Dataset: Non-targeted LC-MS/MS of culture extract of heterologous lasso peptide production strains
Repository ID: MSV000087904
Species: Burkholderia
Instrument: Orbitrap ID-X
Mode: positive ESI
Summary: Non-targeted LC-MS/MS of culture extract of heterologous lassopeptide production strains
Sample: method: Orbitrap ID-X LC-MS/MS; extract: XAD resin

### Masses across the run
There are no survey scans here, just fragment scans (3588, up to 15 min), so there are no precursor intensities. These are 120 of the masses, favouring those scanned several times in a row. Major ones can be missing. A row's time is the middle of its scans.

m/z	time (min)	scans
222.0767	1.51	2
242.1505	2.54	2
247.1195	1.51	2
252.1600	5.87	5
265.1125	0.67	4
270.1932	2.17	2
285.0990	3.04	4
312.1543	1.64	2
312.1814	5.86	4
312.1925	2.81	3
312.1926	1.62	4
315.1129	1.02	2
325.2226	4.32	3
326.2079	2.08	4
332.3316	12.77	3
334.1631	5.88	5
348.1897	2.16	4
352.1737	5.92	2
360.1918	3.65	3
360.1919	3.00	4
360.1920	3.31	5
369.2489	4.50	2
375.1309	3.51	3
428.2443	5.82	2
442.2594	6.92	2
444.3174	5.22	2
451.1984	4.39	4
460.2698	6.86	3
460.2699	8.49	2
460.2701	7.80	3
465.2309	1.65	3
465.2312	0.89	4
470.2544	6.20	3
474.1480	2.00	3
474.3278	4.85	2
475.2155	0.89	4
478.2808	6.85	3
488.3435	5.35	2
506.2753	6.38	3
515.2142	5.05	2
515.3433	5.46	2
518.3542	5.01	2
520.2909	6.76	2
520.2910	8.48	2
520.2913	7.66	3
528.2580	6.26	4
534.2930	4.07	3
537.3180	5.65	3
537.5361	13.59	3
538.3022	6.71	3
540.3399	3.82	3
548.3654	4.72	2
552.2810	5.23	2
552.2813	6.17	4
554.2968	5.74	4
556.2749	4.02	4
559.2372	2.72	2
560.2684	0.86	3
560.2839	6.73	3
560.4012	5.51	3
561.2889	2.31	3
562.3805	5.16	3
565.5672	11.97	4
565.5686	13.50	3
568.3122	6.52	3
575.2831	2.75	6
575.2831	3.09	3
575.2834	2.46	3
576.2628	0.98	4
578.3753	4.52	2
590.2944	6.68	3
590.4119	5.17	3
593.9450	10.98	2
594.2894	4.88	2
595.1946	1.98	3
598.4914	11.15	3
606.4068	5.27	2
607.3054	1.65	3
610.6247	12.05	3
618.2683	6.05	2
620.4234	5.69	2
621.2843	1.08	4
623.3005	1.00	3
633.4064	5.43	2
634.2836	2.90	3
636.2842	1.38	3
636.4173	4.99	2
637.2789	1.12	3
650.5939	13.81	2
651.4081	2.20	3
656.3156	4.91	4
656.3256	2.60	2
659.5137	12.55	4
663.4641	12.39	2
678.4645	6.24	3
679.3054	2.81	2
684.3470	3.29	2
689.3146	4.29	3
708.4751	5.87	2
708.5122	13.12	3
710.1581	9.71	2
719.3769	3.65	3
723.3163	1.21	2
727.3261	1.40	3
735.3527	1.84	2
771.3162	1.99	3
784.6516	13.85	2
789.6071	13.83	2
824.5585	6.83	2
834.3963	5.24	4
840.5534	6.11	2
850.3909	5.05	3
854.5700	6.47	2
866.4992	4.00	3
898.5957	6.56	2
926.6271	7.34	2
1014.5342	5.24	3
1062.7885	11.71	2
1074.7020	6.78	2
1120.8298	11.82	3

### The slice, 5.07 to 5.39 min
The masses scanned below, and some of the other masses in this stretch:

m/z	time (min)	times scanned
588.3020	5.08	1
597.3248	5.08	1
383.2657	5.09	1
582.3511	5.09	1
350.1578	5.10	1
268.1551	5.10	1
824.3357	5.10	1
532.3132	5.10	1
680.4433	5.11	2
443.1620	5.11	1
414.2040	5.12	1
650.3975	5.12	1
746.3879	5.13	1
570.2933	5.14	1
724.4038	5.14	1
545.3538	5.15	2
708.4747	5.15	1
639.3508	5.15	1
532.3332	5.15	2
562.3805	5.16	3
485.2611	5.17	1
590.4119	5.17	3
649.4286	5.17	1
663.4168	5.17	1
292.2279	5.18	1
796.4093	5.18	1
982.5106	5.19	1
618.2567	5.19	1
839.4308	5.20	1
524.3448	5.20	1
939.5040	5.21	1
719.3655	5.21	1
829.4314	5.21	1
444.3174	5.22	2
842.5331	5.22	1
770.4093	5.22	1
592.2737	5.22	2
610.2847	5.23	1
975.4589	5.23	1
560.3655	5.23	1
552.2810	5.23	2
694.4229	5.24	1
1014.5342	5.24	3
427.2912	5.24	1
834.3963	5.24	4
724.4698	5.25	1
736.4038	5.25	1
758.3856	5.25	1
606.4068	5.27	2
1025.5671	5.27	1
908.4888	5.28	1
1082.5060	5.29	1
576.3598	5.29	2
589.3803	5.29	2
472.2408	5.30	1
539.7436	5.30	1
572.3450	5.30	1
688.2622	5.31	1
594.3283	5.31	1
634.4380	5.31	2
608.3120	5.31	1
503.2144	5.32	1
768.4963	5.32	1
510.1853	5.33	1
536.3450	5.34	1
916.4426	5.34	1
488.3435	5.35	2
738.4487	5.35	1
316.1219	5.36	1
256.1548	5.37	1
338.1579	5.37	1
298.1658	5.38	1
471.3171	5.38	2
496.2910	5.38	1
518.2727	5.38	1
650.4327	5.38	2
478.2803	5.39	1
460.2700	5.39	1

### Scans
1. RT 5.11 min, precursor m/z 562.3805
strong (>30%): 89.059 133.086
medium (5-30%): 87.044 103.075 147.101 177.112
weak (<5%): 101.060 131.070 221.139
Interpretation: Ion C25H56NO12+, likely [M+NH4]+ of C25H52O12; structure open. Likely class: Organooxygen compounds.
Annotated peaks: 87.044: C4H7O2+; 89.059: C4H9O2+; 101.060: C5H9O2+; 103.075: C5H11O2+; 131.070: C6H11O3+; 147.101: C7H15O3+; 177.112: C8H17O4+
Structure candidates for C25H52O12 [M+NH4]+, most likely first: CC(C)OCCOCCOCCOCCOCCOCCOCCOCCOCCOCCOCCO (0.06); CCOCCOCCOCCOCCOCCOCCOCCOCCOCCOCCOCCOC (0.05); CC(COCCOCCOCCOCCOCCO)OCC(C)OCC(C)OCCOCCOCCO (in silico) (0.04); none of these (0.85)

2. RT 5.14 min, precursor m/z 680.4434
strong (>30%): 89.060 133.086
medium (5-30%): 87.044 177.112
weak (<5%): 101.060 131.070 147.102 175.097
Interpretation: Tentatively OCCOCCOCCOCCOCCOCCOCCCCOCCOCCOCCOCCOCCOCCOCCO or a related isomer (C30H62O15, [M+NH4]+). Likely class: Organooxygen compounds.
Annotated peaks: 87.044: C4H7O2+; 89.060: C4H9O2+; 131.070: C6H11O3+; 177.112: C8H17O4+

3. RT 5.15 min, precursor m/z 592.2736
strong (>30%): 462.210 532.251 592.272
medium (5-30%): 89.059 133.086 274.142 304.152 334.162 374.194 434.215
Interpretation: Ion C28H43NNaO11+, likely [M+Na]+ of C28H43NO11; structure open.
Annotated peaks: 89.059: C4H9O2+; 274.142: C14H21NNaO3+; 304.152: C15H23NNaO4+; 334.162: C16H25NNaO5+; 374.194: C19H29NNaO5+; 434.215: C21H33NNaO7+; 462.210: C22H33NNaO8+; 532.251: C26H39NNaO9+ (C2H4O2 lost); 592.272: C28H43NNaO11+ precursor

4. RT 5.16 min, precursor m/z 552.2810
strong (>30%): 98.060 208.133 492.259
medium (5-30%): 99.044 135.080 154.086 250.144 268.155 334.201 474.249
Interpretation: Ion formula C28H42NO10+; adduct and structure open.
Annotated peaks: 98.060: C5H8NO+; 99.044: C5H7O2+; 135.080: C9H11O+; 154.086: C8H12NO2+; 208.133: C12H18NO2+; 250.144: C14H20NO3+; 268.155: C14H22NO4+; 334.201: C19H28NO4+; 474.249: C26H36NO7+ (C2H6O3 lost); 492.259: C26H38NO8+ (C2H4O2 lost)

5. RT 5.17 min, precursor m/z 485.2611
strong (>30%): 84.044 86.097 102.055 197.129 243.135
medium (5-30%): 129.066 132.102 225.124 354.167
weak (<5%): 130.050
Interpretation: Ion C22H37N4O8+, likely [M+H]+ of C22H36N4O8; structure open.
Annotated peaks: 84.044: C4H6NO+; 86.097: C5H12N+; 102.055: C4H8NO2+; 129.066: C5H9N2O2+; 130.050: C5H8NO3+; 132.102: C6H14NO2+; 197.129: C10H17N2O2+; 225.124: C11H17N2O3+; 243.135: C11H19N2O4+; 354.167: C16H24N3O6+

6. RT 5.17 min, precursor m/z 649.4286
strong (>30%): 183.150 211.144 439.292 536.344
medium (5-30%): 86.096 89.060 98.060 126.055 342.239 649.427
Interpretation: Ion C33H57N6O7+, likely [M+H]+ of C33H56N6O7; structure open. Likely class: Polypeptides.
Annotated peaks: 86.096: C5H12N+; 98.060: C5H8NO+; 126.055: C6H8NO2+; 183.150: C10H19N2O+; 211.144: C11H19N2O2+; 342.239: C17H32N3O4+; 439.292: C22H39N4O5+; 536.344: C27H46N5O6+; 649.427: C33H57N6O7+ precursor

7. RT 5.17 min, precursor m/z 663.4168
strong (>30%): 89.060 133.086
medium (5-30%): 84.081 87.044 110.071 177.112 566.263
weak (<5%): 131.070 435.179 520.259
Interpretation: Elutes with scan 2, and together they fit one molecule, C30H62O15, as [M+NH4]+ there and [M+H]+ here. From this scan alone: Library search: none. No formula scored well. Fragments with one fitting formula: 110.071 C5H8N3+, 89.060 C4H9O2+, 87.044 C4H7O2+, 84.081 C5H10N+. Often a marker: 89.060 (polyethylene glycol unit); isomers are possible.

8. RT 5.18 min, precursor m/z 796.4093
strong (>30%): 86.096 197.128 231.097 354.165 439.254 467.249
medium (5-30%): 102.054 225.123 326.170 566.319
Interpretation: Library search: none. No formula scored well. Fragments with one fitting formula: 102.054 C4H8NO2+, 86.096 C5H12N+. Often a marker: 86.096 (leucine or isoleucine immonium); isomers are possible.

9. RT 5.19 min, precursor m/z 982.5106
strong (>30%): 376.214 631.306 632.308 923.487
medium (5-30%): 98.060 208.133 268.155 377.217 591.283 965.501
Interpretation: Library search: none. No formula scored well. Fragments with one fitting formula: 98.060 C5H8NO+.

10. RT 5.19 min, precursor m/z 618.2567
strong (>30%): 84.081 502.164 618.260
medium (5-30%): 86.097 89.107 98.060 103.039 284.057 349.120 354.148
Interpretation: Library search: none. No formula scored well. Fragments with one fitting formula: 103.039 C4H7O3+, 98.060 C5H8NO+, 89.107 C4H13N2+, 86.097 C5H12N+, 84.081 C5H10N+. Often a marker: 84.081 (lysine or pipecolate immonium); isomers are possible.

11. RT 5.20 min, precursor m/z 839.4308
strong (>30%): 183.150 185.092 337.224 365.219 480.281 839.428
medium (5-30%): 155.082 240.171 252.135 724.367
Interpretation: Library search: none. No formula scored well. Fragments with one fitting formula: 155.082 C7H11N2O2+.

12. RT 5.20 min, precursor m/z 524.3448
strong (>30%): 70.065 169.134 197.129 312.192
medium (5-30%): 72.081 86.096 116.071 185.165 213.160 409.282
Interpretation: Tentatively CC(C)CC(NC(=O)C(N)C(C)C)C(=O)N1CCCC1C(=O)NC(C(=O)N1CCCC1C(=O)O)C(C)C or a related isomer (C26H45N5O6, [M+H]+). Likely class: Polypeptides.
Annotated peaks: 70.065: C4H8N+; 72.081: C4H10N+; 86.096: C5H12N+; 116.071: C5H10NO2+; 169.134: C9H17N2O+; 185.165: C10H21N2O+; 197.129: C10H17N2O2+; 213.160: C11H21N2O2+; 312.192: C15H26N3O4+; 409.282: C21H37N4O4+
Structure candidates for C26H45N5O6 [M+H]+, most likely first: CC(C)CC(NC(=O)C(N)C(C)C)C(=O)N1CCCC1C(=O)NC(C(=O)N1CCCC1C(=O)O)C(C)C (0.36); CCC(C)C(NC(=O)C(N)C(C)C)C(=O)N1CCCC1C(=O)NC(C(=O)N1CCCC1C(=O)O)C(C)C (in silico) (0.03); none of these (0.61)

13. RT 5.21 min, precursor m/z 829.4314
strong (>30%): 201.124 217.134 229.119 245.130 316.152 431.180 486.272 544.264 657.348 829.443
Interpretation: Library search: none. No formula scored well.

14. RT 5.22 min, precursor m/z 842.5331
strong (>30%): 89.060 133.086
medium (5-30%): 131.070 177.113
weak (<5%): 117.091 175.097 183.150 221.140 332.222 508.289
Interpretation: Ion formula probably C37H80NO19+.
Annotated peaks: 89.060: C4H9O2+; 131.070: C6H11O3+; 175.097: C8H15O4+; 177.113: C8H17O4+

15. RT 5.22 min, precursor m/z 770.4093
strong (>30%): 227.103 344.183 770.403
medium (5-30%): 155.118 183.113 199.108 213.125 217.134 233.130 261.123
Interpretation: Ion C38H56N7O10+, likely [M+H]+ of C38H55N7O10; structure open.
Annotated peaks: 155.118: C8H15N2O+; 183.113: C9H15N2O2+; 199.108: C9H15N2O3+; 217.134: C13H17N2O+; 261.123: C14H17N2O3+; 344.183: C16H22N7O2+; 770.403: C38H56N7O10+ precursor

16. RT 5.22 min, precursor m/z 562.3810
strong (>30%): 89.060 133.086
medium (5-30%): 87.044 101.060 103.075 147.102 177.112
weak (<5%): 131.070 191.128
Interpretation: Ion C25H56NO12+, likely [M+NH4]+ of C25H52O12; structure open. Likely class: Organooxygen compounds.
Annotated peaks: 87.044: C4H7O2+; 89.060: C4H9O2+; 101.060: C5H9O2+; 103.075: C5H11O2+; 147.102: C7H15O3+; 177.112: C8H17O4+
Structure candidates for C25H52O12 [M+NH4]+, most likely first: CC(C)OCCOCCOCCOCCOCCOCCOCCOCCOCCOCCOCCO (0.06); CCOCCOCCOCCOCCOCCOCCOCCOCCOCCOCCOCCOC (0.05); CC(COCCOCCOCCOCCOCCO)OCC(C)OCC(C)OCCOCCOCCO (in silico) (0.04); none of these (0.85)

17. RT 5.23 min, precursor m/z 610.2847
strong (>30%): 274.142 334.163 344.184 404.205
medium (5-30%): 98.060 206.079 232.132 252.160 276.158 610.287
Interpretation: Ion formula C28H45NNaO12+; adduct and structure open. This ion alone may not settle the call.
Annotated peaks: 98.060: C5H8NO+; 206.079: C9H13NNaO3+; 252.160: C14H22NO3+; 274.142: C14H21NNaO3+; 276.158: C14H23NNaO3+; 334.163: C16H25NNaO5+; 344.184: C18H27NNaO4+; 404.205: C20H31NNaO6+; 610.287: C28H45NNaO12+ precursor

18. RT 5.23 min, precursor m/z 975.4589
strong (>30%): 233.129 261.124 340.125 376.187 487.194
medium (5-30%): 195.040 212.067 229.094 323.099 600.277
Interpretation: Ion formula probably C47H63N10O13+.
Annotated peaks: 195.040: C8H7N2O4+; 212.067: C8H10N3O4+; 233.129: C13H17N2O2+; 261.124: C14H17N2O3+

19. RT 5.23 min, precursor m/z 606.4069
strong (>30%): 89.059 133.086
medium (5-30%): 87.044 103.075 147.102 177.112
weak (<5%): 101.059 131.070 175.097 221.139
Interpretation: Ion C27H60NO13+, likely [M+NH4]+ of C27H56O13; structure open. Likely class: Organooxygen compounds.
Annotated peaks: 87.044: C4H7O2+; 89.059: C4H9O2+; 101.059: C5H9O2+; 103.075: C5H11O2+; 147.102: C7H15O3+; 177.112: C8H17O4+

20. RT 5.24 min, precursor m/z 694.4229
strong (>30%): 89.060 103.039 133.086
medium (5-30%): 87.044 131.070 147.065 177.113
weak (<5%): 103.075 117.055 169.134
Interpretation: Ion C30H64NO16+, likely [M+NH4]+ of C30H60O16; structure open.
Annotated peaks: 87.044: C4H7O2+; 89.060: C4H9O2+; 103.039: C4H7O3+; 117.055: C5H9O3+; 131.070: C6H11O3+; 147.065: C6H11O4+; 177.113: C8H17O4+
Structure candidates for C30H60O16 [M+NH4]+, most likely first: CCOC(=O)COCCOCCOCCOCCOCCOCCOCCOCCOCCOCCOCCOCCOCCO (in silico) (0.11); COCCOCCOCCOCCOCCOCCOCCOCCOCCOCCOCCOCCOCCOCC(=O)OC (0.04); none of these (0.85)

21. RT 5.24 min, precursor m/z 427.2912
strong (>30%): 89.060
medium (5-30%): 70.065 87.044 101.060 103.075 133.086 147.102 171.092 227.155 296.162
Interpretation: Ion C20H43O9+, likely [M+H]+ of C20H42O9; structure open. Likely class: Organooxygen compounds.
Annotated peaks: 87.044: C4H7O2+; 89.060: C4H9O2+; 101.060: C5H9O2+; 103.075: C5H11O2+; 147.102: C7H15O3+

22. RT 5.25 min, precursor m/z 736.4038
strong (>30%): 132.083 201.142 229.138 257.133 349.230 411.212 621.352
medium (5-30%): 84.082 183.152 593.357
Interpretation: Ion formula probably C36H55N7NaO8+. This ion alone may not settle the call.
Annotated peaks: 229.138: C6H18N6NaO2+

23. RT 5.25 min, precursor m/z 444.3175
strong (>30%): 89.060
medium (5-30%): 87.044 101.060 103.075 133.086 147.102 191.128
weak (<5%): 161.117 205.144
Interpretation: Appears at about the same time as scan 21, and the two masses fit one molecule, C20H42O9, as [M+H]+ there and [M+NH4]+ here. That would make the ion C20H46NO9+.
Annotated peaks: 87.044: C4H7O2+; 89.060: C4H9O2+; 101.060: C5H9O2+; 103.075: C5H11O2+; 147.102: C7H15O3+; 191.128: C9H19O4+; 205.144: C10H21O4+

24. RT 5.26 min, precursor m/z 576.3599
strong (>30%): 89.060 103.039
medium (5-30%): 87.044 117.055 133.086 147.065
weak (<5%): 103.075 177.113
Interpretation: Ion C25H54NO13+, likely [M+NH4]+ of C25H50O13; structure open.
Annotated peaks: 87.044: C4H7O2+; 89.060: C4H9O2+; 103.039: C4H7O3+; 117.055: C5H9O3+; 147.065: C6H11O4+

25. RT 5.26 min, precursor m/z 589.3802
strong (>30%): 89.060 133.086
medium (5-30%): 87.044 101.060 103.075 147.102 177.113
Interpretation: Comes out with scan 19, and the two masses fit one molecule, C27H56O13, as [M+NH4]+ there and [M+H]+ here. The ion is then C27H57O13+.
Annotated peaks: 87.044: C4H7O2+; 89.060: C4H9O2+; 101.060: C5H9O2+; 103.075: C5H11O2+; 147.102: C7H15O3+; 177.113: C8H17O4+

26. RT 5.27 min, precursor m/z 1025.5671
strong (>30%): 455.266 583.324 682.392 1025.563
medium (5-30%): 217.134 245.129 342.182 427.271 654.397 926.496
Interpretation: Ion formula probably C50H77N10O13+.
Annotated peaks: 217.134: C13H17N2O+; 245.129: C14H17N2O2+; 342.182: C19H24N3O3+; 427.271: C24H35N4O3+; 926.496: C45H68N9O12+ (C5H9NO lost); 1025.563: C50H77N10O13+ precursor

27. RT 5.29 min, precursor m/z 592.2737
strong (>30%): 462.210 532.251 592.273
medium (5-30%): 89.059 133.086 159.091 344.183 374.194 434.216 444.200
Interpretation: Ion C28H43NNaO11+, likely [M+Na]+ of C28H43NO11; structure open.
Annotated peaks: 89.059: C4H9O2+; 344.183: C18H27NNaO4+; 374.194: C19H29NNaO5+; 444.200: C22H31NNaO7+; 462.210: C22H33NNaO8+; 532.251: C26H39NNaO9+ (C2H4O2 lost); 592.273: C28H43NNaO11+ precursor

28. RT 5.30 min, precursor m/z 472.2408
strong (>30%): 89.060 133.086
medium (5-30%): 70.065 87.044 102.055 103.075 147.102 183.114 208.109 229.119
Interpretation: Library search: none. No formula scored well. Fragments with one fitting formula: 147.102 C7H15O3+, 103.075 C5H11O2+, 102.055 C4H8NO2+, 89.060 C4H9O2+, 87.044 C4H7O2+, 70.065 C4H8N+. Often a marker: 89.060 (polyethylene glycol unit), 70.065 (proline immonium); isomers are possible.

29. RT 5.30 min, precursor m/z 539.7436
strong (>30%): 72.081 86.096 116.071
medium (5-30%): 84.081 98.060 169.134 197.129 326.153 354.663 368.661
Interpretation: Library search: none. No formula scored well. Fragments with one fitting formula: 169.134 C9H17N2O+, 116.071 C5H10NO2+, 98.060 C5H8NO+, 86.096 C5H12N+, 84.081 C5H10N+, 72.081 C4H10N+. Often a marker: 86.096 (leucine or isoleucine immonium); isomers are possible.

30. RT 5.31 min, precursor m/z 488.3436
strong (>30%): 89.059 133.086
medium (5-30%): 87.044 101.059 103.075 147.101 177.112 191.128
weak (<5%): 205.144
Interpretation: Ion C22H50NO10+, likely [M+NH4]+ of C22H46O10; structure open. Likely class: Organooxygen compounds.
Annotated peaks: 87.044: C4H7O2+; 89.059: C4H9O2+; 101.059: C5H9O2+; 103.075: C5H11O2+; 147.101: C7H15O3+; 177.112: C8H17O4+; 191.128: C9H19O4+
Structure candidates for C22H46O10 [M+NH4]+, most likely first: CCCOCCOCCOCCOCCOCCOCCOCCOCCOCCOC (0.28); COCCOCCOCCOCCOCCOCCOCCOCCOCCOC(C)C (0.11); none of these (0.61)

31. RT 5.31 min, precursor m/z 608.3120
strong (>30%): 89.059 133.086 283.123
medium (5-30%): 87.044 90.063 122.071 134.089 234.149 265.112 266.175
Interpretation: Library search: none. No formula scored well. Fragments with one fitting formula: 122.071 C6H8N3+, 89.059 C4H9O2+, 87.044 C4H7O2+. Often a marker: 89.059 (polyethylene glycol unit); isomers are possible.

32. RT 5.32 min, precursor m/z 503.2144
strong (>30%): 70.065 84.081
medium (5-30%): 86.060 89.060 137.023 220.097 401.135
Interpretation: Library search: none. Tentative formulas, best first: C24H31N4O8+, score 0.34. Fragments with one fitting formula: 89.060 C4H9O2+, 86.060 C4H8NO+, 84.081 C5H10N+, 70.065 C4H8N+. Often a marker: 84.081 (lysine or pipecolate immonium), 70.065 (proline immonium); isomers are possible.

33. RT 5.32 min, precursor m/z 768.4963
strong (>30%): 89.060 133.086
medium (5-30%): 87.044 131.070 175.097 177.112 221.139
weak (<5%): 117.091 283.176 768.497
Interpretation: Ion C34H74NO17+, likely [M+NH4]+ of C34H70O17; structure open. Likely class: Organooxygen compounds.
Annotated peaks: 87.044: C4H7O2+; 89.060: C4H9O2+; 131.070: C6H11O3+; 175.097: C8H15O4+; 177.112: C8H17O4+; 221.139: C10H21O5+; 768.497: C34H74NO17+ precursor
Structure candidates for C34H70O17 [M+NH4]+, most likely first: CCC(CO)(COCCOCCOCCOCCOCCOCCOCCO)COCCOCCOCCOCCOCCOCCOCCO (in silico) (0.07); CCC(COCCOCCOCCOCCO)(COCCOCCOCCOCCOCCO)COCCOCCOCCOCCOCCO (in silico) (0.04); none of these (0.89)

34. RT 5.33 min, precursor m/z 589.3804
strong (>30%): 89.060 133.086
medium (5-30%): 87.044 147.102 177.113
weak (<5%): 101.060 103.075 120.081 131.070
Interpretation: Comes out with scan 19, and together they fit one molecule, C27H56O13, as [M+NH4]+ there and [M+H]+ here. The ion is then C27H57O13+.
Annotated peaks: 87.044: C4H7O2+; 89.060: C4H9O2+; 101.060: C5H9O2+; 147.102: C7H15O3+; 177.113: C8H17O4+

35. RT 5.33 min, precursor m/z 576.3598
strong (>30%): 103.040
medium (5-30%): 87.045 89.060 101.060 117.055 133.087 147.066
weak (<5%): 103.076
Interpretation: Ion C25H54NO13+, likely [M+NH4]+ of C25H50O13; structure open.
Annotated peaks: 87.045: C4H7O2+; 89.060: C4H9O2+; 101.060: C5H9O2+; 103.040: C4H7O3+; 117.055: C5H9O3+

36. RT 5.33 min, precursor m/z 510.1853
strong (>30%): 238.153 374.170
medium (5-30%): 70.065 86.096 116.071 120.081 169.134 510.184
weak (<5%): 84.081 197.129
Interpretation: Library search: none. Tentative formulas, best first: C24H29N3NaO8+, score 0.09. Fragments with one fitting formula: 169.134 C9H17N2O+, 120.081 C8H10N+, 116.071 C5H10NO2+, 86.096 C5H12N+, 70.065 C4H8N+.

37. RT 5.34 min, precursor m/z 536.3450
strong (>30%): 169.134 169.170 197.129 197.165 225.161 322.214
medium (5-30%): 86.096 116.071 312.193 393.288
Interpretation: Ion C27H46N5O6+, likely [M+H]+ of C27H45N5O6; structure open.
Annotated peaks: 86.096: C5H12N+; 116.071: C5H10NO2+; 169.134: C9H17N2O+; 169.170: C10H21N2+; 197.129: C10H17N2O2+; 197.165: C11H21N2O+; 225.161: C12H21N2O2+; 312.193: C17H28O5+•; 322.214: C19H30O4+•

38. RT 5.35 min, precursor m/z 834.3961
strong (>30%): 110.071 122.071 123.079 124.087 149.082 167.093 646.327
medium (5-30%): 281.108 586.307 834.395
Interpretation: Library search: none. No formula scored well. Fragments with one fitting formula: 167.093 C7H11N4O+, 149.082 C7H9N4+, 124.087 C6H10N3+, 122.071 C6H8N3+, 110.071 C5H8N3+. Often a marker: 110.071 (histidine immonium); isomers are possible.

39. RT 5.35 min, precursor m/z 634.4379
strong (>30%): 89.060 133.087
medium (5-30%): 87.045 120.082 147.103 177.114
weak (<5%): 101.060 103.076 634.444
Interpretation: Ion C29H64NO13+, likely [M+NH4]+ of C29H60O13; structure open.
Annotated peaks: 87.045: C4H7O2+; 89.060: C4H9O2+; 101.060: C5H9O2+; 103.076: C5H11O2+; 177.114: C11H15NO+•; 634.444: C29H64NO13+ precursor

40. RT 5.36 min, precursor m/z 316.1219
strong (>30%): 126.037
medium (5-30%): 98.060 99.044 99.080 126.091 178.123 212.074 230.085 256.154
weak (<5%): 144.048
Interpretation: Ion C14H22NO5S+, likely [M+H]+ of C14H21NO5S; structure open.
Annotated peaks: 98.060: C5H8NO+; 99.044: C5H7O2+; 99.080: C6H11O+; 126.037: C6H8NS+; 126.091: C7H12NO+; 144.048: C6H10NOS+; 178.123: C11H16NO+; 212.074: C10H14NO2S+; 230.085: C10H16NO3S+ (C4H6O2 lost); 256.154: C13H22NO4+ (COS lost)

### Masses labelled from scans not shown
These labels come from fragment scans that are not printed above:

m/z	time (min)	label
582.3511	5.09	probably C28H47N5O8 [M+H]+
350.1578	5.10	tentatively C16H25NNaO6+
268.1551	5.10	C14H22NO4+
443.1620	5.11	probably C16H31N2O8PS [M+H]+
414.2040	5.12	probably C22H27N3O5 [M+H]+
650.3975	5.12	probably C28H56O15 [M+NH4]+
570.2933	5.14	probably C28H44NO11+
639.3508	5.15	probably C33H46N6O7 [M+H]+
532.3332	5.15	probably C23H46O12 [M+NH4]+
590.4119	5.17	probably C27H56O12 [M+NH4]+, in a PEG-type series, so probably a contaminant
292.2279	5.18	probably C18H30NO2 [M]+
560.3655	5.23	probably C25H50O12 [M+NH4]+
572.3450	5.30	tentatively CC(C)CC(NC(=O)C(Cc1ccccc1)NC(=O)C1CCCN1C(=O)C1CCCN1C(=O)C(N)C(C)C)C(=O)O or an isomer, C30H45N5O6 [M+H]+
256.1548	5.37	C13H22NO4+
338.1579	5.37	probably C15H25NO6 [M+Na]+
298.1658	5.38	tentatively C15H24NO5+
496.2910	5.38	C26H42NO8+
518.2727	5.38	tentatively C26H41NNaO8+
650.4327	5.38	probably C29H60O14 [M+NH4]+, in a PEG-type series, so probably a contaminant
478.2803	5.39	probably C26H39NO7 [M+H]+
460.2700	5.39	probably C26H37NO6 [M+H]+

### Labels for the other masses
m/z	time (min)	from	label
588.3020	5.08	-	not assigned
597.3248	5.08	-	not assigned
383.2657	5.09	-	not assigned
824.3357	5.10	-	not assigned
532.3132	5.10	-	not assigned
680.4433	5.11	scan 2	tentatively OCCOCCOCCOCCOCCOCCOCCCCOCCOCCOCCOCCOCCOCCOCCO or an isomer, C30H62O15 [M+NH4]+, usually a lab contaminant
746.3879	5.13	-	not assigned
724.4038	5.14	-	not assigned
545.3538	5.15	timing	probably [M+H]+ of the molecule that gives 562.3805 (C25H52O12), in a PEG-type series, so probably a contaminant
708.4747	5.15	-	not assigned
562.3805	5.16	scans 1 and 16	probably C25H52O12 [M+NH4]+, in a PEG-type series, so probably a contaminant
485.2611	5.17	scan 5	probably C22H36N4O8 [M+H]+
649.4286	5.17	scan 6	probably C33H56N6O7 [M+H]+
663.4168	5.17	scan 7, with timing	probably [M+H]+ of the molecule that gives 680.4433 (C30H62O15), usually a lab contaminant
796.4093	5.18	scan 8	not assigned
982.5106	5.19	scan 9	not assigned
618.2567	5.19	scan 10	not assigned
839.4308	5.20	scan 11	not assigned
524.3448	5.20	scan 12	tentatively CC(C)CC(NC(=O)C(N)C(C)C)C(=O)N1CCCC1C(=O)NC(C(=O)N1CCCC1C(=O)O)C(C)C or an isomer, C26H45N5O6 [M+H]+
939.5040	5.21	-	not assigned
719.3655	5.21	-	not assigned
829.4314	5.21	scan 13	not assigned
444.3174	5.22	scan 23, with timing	probably [M+NH4]+ of the molecule that gives 427.2912 (C20H42O9)
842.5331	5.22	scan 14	tentatively C37H80NO19+
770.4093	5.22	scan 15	probably C38H55N7O10 [M+H]+
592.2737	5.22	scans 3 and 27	probably C28H43NO11 [M+Na]+
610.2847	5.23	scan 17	probably C28H45NNaO12+
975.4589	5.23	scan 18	tentatively C47H63N10O13+
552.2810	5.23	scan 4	C28H42NO10+
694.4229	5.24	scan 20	probably C30H60O16 [M+NH4]+
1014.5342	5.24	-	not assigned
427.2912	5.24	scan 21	probably C20H42O9 [M+H]+
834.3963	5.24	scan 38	not assigned
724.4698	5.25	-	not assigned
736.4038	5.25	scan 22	tentatively C36H55N7NaO8+
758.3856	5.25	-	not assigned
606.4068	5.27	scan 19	probably C27H56O13 [M+NH4]+, in a PEG-type series, so probably a contaminant
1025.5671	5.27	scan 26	tentatively C50H77N10O13+
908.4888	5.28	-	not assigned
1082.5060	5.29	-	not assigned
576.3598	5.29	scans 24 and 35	probably C25H50O13 [M+NH4]+
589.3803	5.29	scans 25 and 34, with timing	probably [M+H]+ of the molecule that gives 606.4068 (C27H56O13), in a PEG-type series, so probably a contaminant
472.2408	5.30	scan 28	not assigned
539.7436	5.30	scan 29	not assigned
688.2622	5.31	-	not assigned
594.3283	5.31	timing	probably [M+Na]+ of the molecule that gives 572.3450 (C30H45N5O6)
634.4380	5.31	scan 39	probably C29H60O13 [M+NH4]+, in a PEG-type series, so probably a contaminant
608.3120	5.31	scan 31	not assigned
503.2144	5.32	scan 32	not assigned
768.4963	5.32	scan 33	probably C34H70O17 [M+NH4]+
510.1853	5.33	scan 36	not assigned
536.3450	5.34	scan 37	probably C27H45N5O6 [M+H]+
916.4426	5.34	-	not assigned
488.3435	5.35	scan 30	probably C22H46O10 [M+NH4]+, in a PEG-type series, so probably a contaminant
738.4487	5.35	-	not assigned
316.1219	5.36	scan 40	probably C14H21NO5S [M+H]+
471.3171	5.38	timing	probably [M+H]+ of the molecule that gives 488.3435 (C22H46O10), in a PEG-type series, so probably a contaminant

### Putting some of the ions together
- At 5.11 min, 2 masses probably come from one molecule, tentatively OCCOCCOCCOCCOCCOCCOCCCCOCCOCCOCCOCCOCCOCCOCCO or an isomer (C30H62O15), usually a lab contaminant: 680.4433 [M+NH4]+ and 663.4168 [M+H]+.
- At 5.16 min, 2 masses probably come from one molecule, C25H52O12, in a PEG-type series, so probably a contaminant: 562.3805 [M+NH4]+ and 545.3538 [M+H]+.
- At 5.24 min, 2 masses probably come from one molecule, C20H42O9: 427.2912 [M+H]+ and 444.3174 [M+NH4]+.
- At 5.27 min, 2 masses probably come from one molecule, C27H56O13, in a PEG-type series, so probably a contaminant: 606.4068 [M+NH4]+ and 589.3803 [M+H]+.
- At 5.30 min, 2 masses probably come from one molecule, tentatively CC(C)CC(NC(=O)C(Cc1ccccc1)NC(=O)C1CCCN1C(=O)C1CCCN1C(=O)C(N)C(C)C)C(=O)O or an isomer (C30H45N5O6): 572.3450 [M+H]+ and 594.3283 [M+Na]+.
- At 5.35 min, 2 masses probably come from one molecule, C22H46O10, in a PEG-type series, so probably a contaminant: 488.3435 [M+NH4]+ and 471.3171 [M+H]+.